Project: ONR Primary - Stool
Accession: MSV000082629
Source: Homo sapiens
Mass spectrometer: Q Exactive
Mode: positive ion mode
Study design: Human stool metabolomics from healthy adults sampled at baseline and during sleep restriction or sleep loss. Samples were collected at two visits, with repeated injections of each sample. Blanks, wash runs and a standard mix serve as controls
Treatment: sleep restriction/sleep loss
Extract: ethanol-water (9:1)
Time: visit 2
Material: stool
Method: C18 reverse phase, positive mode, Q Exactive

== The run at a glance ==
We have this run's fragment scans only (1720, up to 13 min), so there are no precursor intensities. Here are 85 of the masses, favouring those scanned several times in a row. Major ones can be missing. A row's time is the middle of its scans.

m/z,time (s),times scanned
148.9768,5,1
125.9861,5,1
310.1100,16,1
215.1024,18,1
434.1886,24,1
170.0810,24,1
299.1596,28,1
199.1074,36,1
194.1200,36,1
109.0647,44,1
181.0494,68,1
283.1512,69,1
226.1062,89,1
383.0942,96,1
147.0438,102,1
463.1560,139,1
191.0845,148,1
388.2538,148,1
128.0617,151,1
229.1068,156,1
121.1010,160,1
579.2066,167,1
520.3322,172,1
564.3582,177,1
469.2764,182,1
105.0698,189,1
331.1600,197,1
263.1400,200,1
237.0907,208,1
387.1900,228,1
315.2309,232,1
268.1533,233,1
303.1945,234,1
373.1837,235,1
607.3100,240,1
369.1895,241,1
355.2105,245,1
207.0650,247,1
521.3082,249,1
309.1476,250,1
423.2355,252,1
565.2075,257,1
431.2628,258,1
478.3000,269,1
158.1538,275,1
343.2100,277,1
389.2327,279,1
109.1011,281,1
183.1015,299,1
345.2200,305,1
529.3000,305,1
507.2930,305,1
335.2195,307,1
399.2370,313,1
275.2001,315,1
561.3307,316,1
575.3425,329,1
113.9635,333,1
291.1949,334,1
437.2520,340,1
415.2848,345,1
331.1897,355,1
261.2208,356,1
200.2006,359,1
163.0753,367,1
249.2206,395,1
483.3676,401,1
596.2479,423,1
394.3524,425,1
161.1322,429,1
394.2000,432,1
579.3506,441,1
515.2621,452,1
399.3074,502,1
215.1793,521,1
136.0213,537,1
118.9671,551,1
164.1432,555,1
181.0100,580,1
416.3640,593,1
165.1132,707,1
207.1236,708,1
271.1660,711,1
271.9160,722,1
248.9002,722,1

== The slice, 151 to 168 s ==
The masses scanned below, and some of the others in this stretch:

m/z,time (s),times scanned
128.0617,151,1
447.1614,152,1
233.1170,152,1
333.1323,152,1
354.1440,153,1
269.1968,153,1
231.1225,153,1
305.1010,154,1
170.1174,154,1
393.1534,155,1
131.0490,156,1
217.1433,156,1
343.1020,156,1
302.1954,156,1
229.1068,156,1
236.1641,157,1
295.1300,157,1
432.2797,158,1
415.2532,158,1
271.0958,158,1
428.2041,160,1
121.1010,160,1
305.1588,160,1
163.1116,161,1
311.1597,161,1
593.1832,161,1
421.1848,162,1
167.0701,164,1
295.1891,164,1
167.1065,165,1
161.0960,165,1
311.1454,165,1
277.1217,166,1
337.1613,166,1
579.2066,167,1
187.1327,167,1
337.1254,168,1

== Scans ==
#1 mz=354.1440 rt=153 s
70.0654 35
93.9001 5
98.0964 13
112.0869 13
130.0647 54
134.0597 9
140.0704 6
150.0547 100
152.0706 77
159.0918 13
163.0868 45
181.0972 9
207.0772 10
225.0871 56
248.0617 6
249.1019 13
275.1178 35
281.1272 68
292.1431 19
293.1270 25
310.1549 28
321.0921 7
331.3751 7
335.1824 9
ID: Ion C19H20N3O4+, likely [M+H]+ of C19H19N3O4; structure open.
Annotated peaks:
m/z 310.1549 C18H20N3O2+ (loss of CO2)
m/z 275.1178 C18H15N2O+ (loss of CH5NO3)
m/z 249.1019 C16H13N2O+
m/z 225.0871 C10H13N2O4+
m/z 207.0772 C10H11N2O3+
m/z 181.0972 C9H13N2O2+
m/z 163.0868 C9H11N2O+
m/z 159.0918 C10H11N2+
m/z 152.0706 C8H10NO2+
m/z 150.0547 C8H8NO2+
m/z 140.0704 C7H10NO2+
m/z 134.0597 C8H8NO+
m/z 130.0647 C9H8N+
m/z 112.0869 C5H10N3+
m/z 98.0964 C6H12N+
m/z 70.0654 C4H8N+
Candidates for C19H19N3O4 [M+H]+, with the chance of each:
Cc1ncc(CO)c(C2NC(C(=O)O)Cc3c2[nH]c2ccccc32)c1O (0.46)
Cc1ncc(CO)c(C=NC(Cc2c[nH]c3ccccc23)C(=O)O)c1O (0.09)
O=C(O)C1=CC(=CC=NC(Cc2c[nH]c3ccccc23)C(=O)O)CCN1 (0.03)
something else (0.42)

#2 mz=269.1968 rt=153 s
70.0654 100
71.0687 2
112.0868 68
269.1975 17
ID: Ion formula probably C13H25N4O2+.
Annotated peaks:
m/z 269.1975 C13H25N4O2+ precursor
m/z 112.0868 C5H10N3+
m/z 70.0654 C4H8N+

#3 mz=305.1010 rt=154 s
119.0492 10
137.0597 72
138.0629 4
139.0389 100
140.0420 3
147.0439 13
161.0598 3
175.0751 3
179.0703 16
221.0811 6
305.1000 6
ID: Tentatively Symplocosidin, COc1cc(C2Oc3cc(O)cc(O)c3CC2O)ccc1O (C16H16O6, [M+H]+).
Annotated peaks:
m/z 305.1000 C16H17O6+ precursor
m/z 221.0811 C12H13O4+ (loss of C4H4O2)
m/z 179.0703 C10H11O3+
m/z 147.0439 C9H7O2+
m/z 139.0389 C7H7O3+
m/z 137.0597 C8H9O2+
m/z 119.0492 C8H7O+
Candidates for C16H16O6 [M+H]+, with the chance of each:
Symplocosidin, COc1cc(C2Oc3cc(O)cc(O)c3CC2O)ccc1O (0.58)
4'-O-Methylcatechin, COc1ccc(C2Oc3cc(O)cc(O)c3CC2O)cc1O (0.10)
something else (0.32)

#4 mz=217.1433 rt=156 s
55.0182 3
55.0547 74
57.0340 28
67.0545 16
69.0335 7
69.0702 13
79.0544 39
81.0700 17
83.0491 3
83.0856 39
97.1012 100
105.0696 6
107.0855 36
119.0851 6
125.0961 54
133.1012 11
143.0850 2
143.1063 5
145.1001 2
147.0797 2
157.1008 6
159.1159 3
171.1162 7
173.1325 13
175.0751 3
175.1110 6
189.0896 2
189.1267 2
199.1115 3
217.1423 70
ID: Tentatively the lipid MG 8:0;O (C11H22O5, [M+H-H2O]+).
Annotated peaks:
m/z 217.1423 C11H21O4+ precursor
m/z 143.1063 C8H15O2+ (loss of C3H6O2)
m/z 133.1012 C10H13+
m/z 125.0961 C8H13O+ (loss of C3H8O3)
m/z 119.0851 C9H11+
m/z 107.0855 C8H11+
m/z 105.0696 C8H9+
m/z 97.1012 C7H13+
m/z 83.0856 C6H11+
m/z 81.0700 C6H9+
m/z 79.0544 C6H7+
m/z 69.0702 C5H9+
m/z 69.0335 C4H5O+
m/z 67.0545 C5H7+
m/z 57.0340 C3H5O+
m/z 55.0547 C4H7+

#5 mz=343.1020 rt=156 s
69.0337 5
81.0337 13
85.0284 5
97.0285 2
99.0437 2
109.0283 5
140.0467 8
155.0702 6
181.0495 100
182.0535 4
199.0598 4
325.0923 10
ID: Tentatively COc1cc(C(=O)OCC2OC(O)C(O)C(O)C2O)cc(OC)c1O or a related isomer (C15H20O10, [M+H-H2O]+). Class: Tannins.
Annotated peaks:
m/z 325.0923 C15H17O8+ (loss of H2O)
m/z 181.0495 C9H9O4+
m/z 155.0702 C8H11O3+
m/z 109.0283 C6H5O2+
m/z 85.0284 C4H5O2+
m/z 81.0337 C5H5O+
m/z 69.0337 C4H5O+

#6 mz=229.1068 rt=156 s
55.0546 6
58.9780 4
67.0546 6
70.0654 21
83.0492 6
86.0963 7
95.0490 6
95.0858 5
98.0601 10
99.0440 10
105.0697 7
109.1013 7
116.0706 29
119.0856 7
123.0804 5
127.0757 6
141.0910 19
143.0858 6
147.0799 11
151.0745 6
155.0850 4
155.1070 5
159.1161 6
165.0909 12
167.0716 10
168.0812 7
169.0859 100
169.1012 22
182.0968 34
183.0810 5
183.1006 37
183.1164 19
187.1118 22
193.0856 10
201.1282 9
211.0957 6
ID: Precursor loses CH2O2 to 183.1006, C2H4O2 to 169.0859, CH2O2 + H2O to 165.0909. Fragments with one fitting formula: 141.0910 C8H13O2+, 127.0757 C7H11O2+, 123.0804 C8H11O+, 119.0856 C9H11+, 109.1013 C8H13+, 105.0697 C8H9+, 99.0440 C5H7O2+, 98.0601 C5H8NO+, 95.0858 C7H11+, 95.0490 C6H7O+, 86.0963 C5H12N+, 83.0492 C5H7O+, 70.0654 C4H8N+, 67.0546 C5H7+, 55.0546 C4H7+. No formula scored well. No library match.

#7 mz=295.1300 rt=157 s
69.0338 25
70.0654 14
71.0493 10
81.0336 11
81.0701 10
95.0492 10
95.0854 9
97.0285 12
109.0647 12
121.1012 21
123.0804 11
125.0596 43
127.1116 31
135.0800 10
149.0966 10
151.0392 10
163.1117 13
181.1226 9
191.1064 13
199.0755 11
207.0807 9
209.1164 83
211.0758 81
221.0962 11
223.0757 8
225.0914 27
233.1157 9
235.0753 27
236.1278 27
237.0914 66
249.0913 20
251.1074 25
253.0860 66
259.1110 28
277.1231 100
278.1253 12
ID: Fragments with one fitting formula: 163.1117 C11H15O+, 149.0966 C10H13O+, 135.0800 C9H11O+, 127.1116 C8H15O+, 125.0596 C7H9O2+, 123.0804 C8H11O+, 121.1012 C9H13+, 109.0647 C7H9O+, 97.0285 C5H5O2+, 95.0854 C7H11+, 95.0492 C6H7O+, 81.0701 C6H9+, 81.0336 C5H5O+, 71.0493 C4H7O+, 70.0654 C4H8N+, 69.0338 C4H5O+. No formula scored well. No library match.

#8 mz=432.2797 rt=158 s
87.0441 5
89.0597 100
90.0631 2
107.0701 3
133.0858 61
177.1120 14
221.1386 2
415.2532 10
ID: Likely Nonaethylene glycol, OCCOCCOCCOCCOCCOCCOCCOCCOCCO (C18H38O10, [M+NH4]+). Class: Organooxygen compounds.
Annotated peaks:
m/z 415.2532 C18H39O10+ (loss of NH3)
m/z 177.1120 C8H17O4+ (piece *CCOCCOCCOCCO)
m/z 133.0858 C6H13O3+ (piece *CCOCCOCCO)
m/z 89.0597 C4H9O2+ (piece *CCOCCO)
m/z 87.0441 C4H7O2+
Candidates for C18H38O10 [M+NH4]+, with the chance of each:
Nonaethylene glycol, OCCOCCOCCOCCOCCOCCOCCOCCOCCO (0.88)
something else (0.12)

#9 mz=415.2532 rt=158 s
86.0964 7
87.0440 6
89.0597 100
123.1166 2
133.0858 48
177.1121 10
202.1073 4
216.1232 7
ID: Comes out with scan 8, and the two masses fit one molecule, C18H38O10, as [M+NH4]+ there and [M+H]+ here. Nonaethylene glycol, OCCOCCOCCOCCOCCOCCOCCOCCOCCO; C18H38O10, [M+H]+. No standard was run.
Annotated peaks:
m/z 177.1121 C8H17O4+ (piece *CCOCCOCCOCCO)
m/z 133.0858 C6H13O3+ (piece *CCOCCOCCO)
m/z 89.0597 C4H9O2+ (piece *CCOCCO)
m/z 87.0440 C4H7O2+
Candidates for C18H38O10 [M+H]+, with the chance of each:
Nonaethylene glycol, OCCOCCOCCOCCOCCOCCOCCOCCOCCO (0.91)
something else (0.09)

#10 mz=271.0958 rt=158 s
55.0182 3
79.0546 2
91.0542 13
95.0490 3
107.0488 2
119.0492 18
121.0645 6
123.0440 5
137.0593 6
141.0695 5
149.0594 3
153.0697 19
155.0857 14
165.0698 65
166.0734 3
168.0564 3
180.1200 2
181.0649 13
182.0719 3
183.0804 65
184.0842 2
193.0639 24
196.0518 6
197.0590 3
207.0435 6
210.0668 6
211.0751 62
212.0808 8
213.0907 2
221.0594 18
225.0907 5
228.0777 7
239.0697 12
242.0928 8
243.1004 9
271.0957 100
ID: Tentatively COc1cc(C=Cc2ccc(O)c(C=O)c2)ccc1O or a related isomer (C16H14O4, [M+H]+). Class: Stilbenes.
Annotated peaks:
m/z 271.0957 C16H15O4+ precursor
m/z 242.0928 C15H14O3+•
m/z 239.0697 C15H11O3+ (loss of CH4O)
m/z 228.0777 C14H12O3+•
m/z 225.0907 C15H13O2+ (loss of CH2O2)
m/z 221.0594 C15H9O2+
m/z 211.0751 C14H11O2+ (loss of C2H4O2)
m/z 197.0590 C13H9O2+ (loss of C3H6O2)
m/z 193.0639 C14H9O+ (loss of C2H6O3)
m/z 183.0804 C13H11O+ (loss of C3H4O3)
m/z 181.0649 C13H9O+ (loss of C3H6O3)
m/z 165.0698 C13H9+
m/z 155.0857 C12H11+
m/z 153.0697 C12H9+
m/z 149.0594 C9H9O2+
m/z 141.0695 C11H9+
m/z 137.0593 C8H9O2+
m/z 123.0440 C7H7O2+
m/z 121.0645 C8H9O+
m/z 119.0492 C8H7O+
m/z 95.0490 C6H7O+
m/z 91.0542 C7H7+
m/z 55.0182 C3H3O+
Candidates for C16H14O4 [M+H]+, with the chance of each:
COc1cc(C=Cc2ccc(O)c(C=O)c2)ccc1O (0.12)
COc1cc(C=Cc2ccc(O)cc2)cc(C=O)c1O (in silico) (0.05)
something else (0.83)

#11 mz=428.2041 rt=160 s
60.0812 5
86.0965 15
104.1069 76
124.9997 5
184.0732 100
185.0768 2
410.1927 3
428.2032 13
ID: Likely the lipid LPC 9:1;O2 (C17H34NO9P, [M+H]+).
Annotated peaks:
m/z 428.2032 C17H35NO9P+ precursor
m/z 184.0732 C5H15NO4P+
m/z 124.9997 C2H6O4P+
m/z 104.1069 C5H14NO+
m/z 86.0965 C5H12N+
m/z 60.0812 C3H10N+

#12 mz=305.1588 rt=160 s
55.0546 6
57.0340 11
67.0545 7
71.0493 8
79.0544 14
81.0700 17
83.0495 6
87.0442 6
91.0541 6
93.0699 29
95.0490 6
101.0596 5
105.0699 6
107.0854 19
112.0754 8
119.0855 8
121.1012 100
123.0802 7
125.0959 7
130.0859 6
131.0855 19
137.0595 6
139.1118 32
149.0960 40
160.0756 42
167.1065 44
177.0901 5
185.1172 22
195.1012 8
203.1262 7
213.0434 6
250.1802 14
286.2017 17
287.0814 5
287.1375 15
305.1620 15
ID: Ion C14H25O7+, likely [M+H]+ of C14H24O7; structure open.
Annotated peaks:
m/z 305.1620 C14H25O7+ precursor
m/z 195.1012 C11H15O3+
m/z 185.1172 C10H17O3+
m/z 177.0901 C11H13O2+
m/z 167.1065 C10H15O2+
m/z 149.0960 C10H13O+
m/z 139.1118 C9H15O+
m/z 137.0595 C8H9O2+
m/z 131.0855 C10H11+
m/z 125.0959 C8H13O+
m/z 123.0802 C8H11O+
m/z 121.1012 C9H13+
m/z 119.0855 C9H11+
m/z 107.0854 C8H11+
m/z 105.0699 C8H9+
m/z 101.0596 C5H9O2+
m/z 95.0490 C6H7O+
m/z 93.0699 C7H9+
m/z 91.0541 C7H7+
m/z 87.0442 C4H7O2+
m/z 83.0495 C5H7O+
m/z 81.0700 C6H9+
m/z 79.0544 C6H7+
m/z 71.0493 C4H7O+
m/z 67.0545 C5H7+
m/z 57.0340 C3H5O+
m/z 55.0546 C4H7+

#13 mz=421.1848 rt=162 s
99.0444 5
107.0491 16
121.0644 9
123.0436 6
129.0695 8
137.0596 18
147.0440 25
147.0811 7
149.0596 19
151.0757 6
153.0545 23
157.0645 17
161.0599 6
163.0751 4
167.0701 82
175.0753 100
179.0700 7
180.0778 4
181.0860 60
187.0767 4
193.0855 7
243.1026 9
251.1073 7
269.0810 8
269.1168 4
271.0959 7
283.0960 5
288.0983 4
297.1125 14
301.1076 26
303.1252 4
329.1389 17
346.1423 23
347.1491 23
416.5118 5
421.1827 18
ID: Ion C22H29O8+, likely [M+H]+ of C22H28O8; structure open.
Annotated peaks:
m/z 421.1827 C22H29O8+ precursor
m/z 347.1491 C19H23O6+ (loss of C3H6O2)
m/z 329.1389 C19H21O5+ (loss of C3H8O3)
m/z 301.1076 C17H17O5+
m/z 271.0959 C16H15O4+
m/z 269.1168 C17H17O3+
m/z 193.0855 C11H13O3+
m/z 181.0860 C10H13O3+
m/z 179.0700 C10H11O3+
m/z 175.0753 C11H11O2+
m/z 167.0701 C9H11O3+
m/z 163.0751 C10H11O2+
m/z 161.0599 C10H9O2+
m/z 157.0645 C11H9O+
m/z 153.0545 C8H9O3+
m/z 151.0757 C9H11O2+
m/z 149.0596 C9H9O2+
m/z 147.0811 C10H11O+
m/z 147.0440 C9H7O2+
m/z 137.0596 C8H9O2+
m/z 129.0695 C10H9+
m/z 123.0436 C7H7O2+
m/z 121.0644 C8H9O+
m/z 107.0491 C7H7O+
m/z 99.0444 C5H7O2+

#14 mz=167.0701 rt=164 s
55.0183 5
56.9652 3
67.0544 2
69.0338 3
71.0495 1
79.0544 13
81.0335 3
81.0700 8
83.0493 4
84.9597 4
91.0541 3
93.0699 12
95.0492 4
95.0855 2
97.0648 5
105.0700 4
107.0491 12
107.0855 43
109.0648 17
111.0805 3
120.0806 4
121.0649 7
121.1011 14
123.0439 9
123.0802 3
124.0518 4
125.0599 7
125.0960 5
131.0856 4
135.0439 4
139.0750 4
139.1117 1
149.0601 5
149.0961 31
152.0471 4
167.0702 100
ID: Ion C9H11O3+, likely [M+H]+ of C9H10O3; structure open.
Annotated peaks:
m/z 167.0702 C9H11O3+ precursor
m/z 149.0601 C9H9O2+ (loss of H2O)
m/z 139.0750 C8H11O2+ (loss of CO)
m/z 135.0439 C8H7O2+ (loss of CH4O)
m/z 125.0599 C7H9O2+ (loss of C2H2O)
m/z 123.0802 C8H11O+ (loss of CO2)
m/z 123.0439 C7H7O2+ (loss of C2H4O)
m/z 121.0649 C8H9O+ (loss of CH2O2)
m/z 111.0805 C7H11O+ (loss of C2O2)
m/z 109.0648 C7H9O+ (loss of C2H2O2)
m/z 107.0491 C7H7O+ (loss of C2H4O2)
m/z 105.0700 C8H9+ (loss of CH2O3)
m/z 97.0648 C6H9O+ (loss of C3H2O2)
m/z 95.0855 C7H11+ (loss of C2O3)
m/z 95.0492 C6H7O+ (loss of C3H4O2)
m/z 93.0699 C7H9+ (loss of C2H2O3)
m/z 91.0541 C7H7+ (loss of C2H4O3)
m/z 83.0493 C5H7O+ (loss of C4H4O2)
m/z 81.0700 C6H9+ (loss of C3H2O3)
m/z 81.0335 C5H5O+ (loss of C4H6O2)
m/z 79.0544 C6H7+ (loss of C3H4O3)
m/z 69.0338 C4H5O+ (loss of C5H6O2)
m/z 67.0544 C5H7+
m/z 55.0183 C3H3O+

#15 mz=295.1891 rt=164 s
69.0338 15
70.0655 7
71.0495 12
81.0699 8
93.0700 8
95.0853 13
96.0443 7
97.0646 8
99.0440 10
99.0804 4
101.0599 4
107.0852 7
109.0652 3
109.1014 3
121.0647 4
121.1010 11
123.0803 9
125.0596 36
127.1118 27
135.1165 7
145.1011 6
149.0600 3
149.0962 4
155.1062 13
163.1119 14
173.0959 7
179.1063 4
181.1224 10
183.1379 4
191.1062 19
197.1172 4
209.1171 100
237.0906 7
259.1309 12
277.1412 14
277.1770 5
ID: Ion C17H27O4+, likely [M+H]+ of C17H26O4; structure open.
Annotated peaks:
m/z 209.1171 C12H17O3+ (loss of C5H10O)
m/z 197.1172 C11H17O3+ (loss of C6H10O)
m/z 191.1062 C12H15O2+
m/z 183.1379 C11H19O2+
m/z 181.1224 C11H17O2+
m/z 163.1119 C11H15O+
m/z 155.1062 C9H15O2+
m/z 145.1011 C11H13+
m/z 135.1165 C10H15+
m/z 127.1118 C8H15O+
m/z 125.0596 C7H9O2+
m/z 123.0803 C8H11O+
m/z 121.1010 C9H13+
m/z 107.0852 C8H11+
m/z 99.0440 C5H7O2+
m/z 97.0646 C6H9O+
m/z 95.0853 C7H11+
m/z 93.0700 C7H9+
m/z 81.0699 C6H9+
m/z 71.0495 C4H7O+
m/z 69.0338 C4H5O+

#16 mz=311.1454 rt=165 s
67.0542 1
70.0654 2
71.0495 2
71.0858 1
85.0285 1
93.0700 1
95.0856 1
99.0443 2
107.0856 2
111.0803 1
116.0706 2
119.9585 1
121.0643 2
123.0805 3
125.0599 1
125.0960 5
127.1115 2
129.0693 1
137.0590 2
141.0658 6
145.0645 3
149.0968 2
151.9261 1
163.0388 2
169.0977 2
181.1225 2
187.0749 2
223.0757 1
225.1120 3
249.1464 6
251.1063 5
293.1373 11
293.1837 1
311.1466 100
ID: Fragments with one fitting formula: 129.0693 C10H9+, 127.1115 C8H15O+, 125.0960 C8H13O+, 125.0599 C7H9O2+, 123.0805 C8H11O+, 116.0706 C5H10NO2+, 111.0803 C7H11O+, 107.0856 C8H11+, 99.0443 C5H7O2+, 95.0856 C7H11+, 93.0700 C7H9+, 85.0285 C4H5O2+, 71.0858 C5H11+, 71.0495 C4H7O+, 70.0654 C4H8N+, 67.0542 C5H7+. No formula scored well. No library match.

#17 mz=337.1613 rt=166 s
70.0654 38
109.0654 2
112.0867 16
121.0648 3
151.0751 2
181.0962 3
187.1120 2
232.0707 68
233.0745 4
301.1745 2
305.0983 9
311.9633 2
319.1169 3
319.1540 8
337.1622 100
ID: Ranked ion formulas (unconfirmed): C14H21N6O4+, score 0.80. If right, neutral C14H20N6O4, [M+H]+. If C14H21N6O4+: peaks explained: 232.0707 C11H10N3O3+, 112.0867 C5H10N3+, 70.0654 C4H8N+. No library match.

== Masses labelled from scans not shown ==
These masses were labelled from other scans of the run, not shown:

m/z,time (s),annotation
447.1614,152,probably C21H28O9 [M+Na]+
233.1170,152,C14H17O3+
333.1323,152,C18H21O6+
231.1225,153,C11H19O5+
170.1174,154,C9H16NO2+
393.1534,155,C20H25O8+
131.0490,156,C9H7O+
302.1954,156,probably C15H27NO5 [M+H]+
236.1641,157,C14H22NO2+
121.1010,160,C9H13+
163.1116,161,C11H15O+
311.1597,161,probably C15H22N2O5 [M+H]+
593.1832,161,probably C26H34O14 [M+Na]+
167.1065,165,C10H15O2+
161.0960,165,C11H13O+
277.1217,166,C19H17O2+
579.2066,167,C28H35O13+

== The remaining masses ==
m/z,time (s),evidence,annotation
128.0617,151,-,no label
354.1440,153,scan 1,probably C19H19N3O4 [M+H]+
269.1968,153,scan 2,tentatively C13H25N4O2+
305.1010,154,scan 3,"tentatively Symplocosidin, C16H16O6 [M+H]+"
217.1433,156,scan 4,"tentatively MG 8:0;O, C11H22O5 [M+H-H2O]+"
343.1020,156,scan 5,"tentatively COc1cc(C(=O)OCC2OC(O)C(O)C(O)C2O)cc(OC)c1O or an isomer, C15H20O10 [M+H-H2O]+"
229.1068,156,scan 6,no label
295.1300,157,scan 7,no label
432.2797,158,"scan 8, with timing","probably [M+NH4]+ of the molecule that gives 415.2532 (Nonaethylene glycol), usually a lab contaminant"
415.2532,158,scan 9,"Nonaethylene glycol, C18H38O10 [M+H]+, usually a lab contaminant"
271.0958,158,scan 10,"tentatively COc1cc(C=Cc2ccc(O)c(C=O)c2)ccc1O or an isomer, C16H14O4 [M+H]+"
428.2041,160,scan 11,"likely LPC 9:1;O2, C17H34NO9P [M+H]+"
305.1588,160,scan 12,probably C14H24O7 [M+H]+
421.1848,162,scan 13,probably C22H28O8 [M+H]+
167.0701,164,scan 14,probably C9H10O3 [M+H]+
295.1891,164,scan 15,probably C17H26O4 [M+H]+
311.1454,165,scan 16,no label
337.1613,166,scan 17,no label
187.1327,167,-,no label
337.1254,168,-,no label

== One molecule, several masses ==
- At 158 s, 2 masses probably come from one molecule, Nonaethylene glycol (C18H38O10), usually a lab contaminant: 415.2532 [M+H]+ and 432.2797 [M+NH4]+.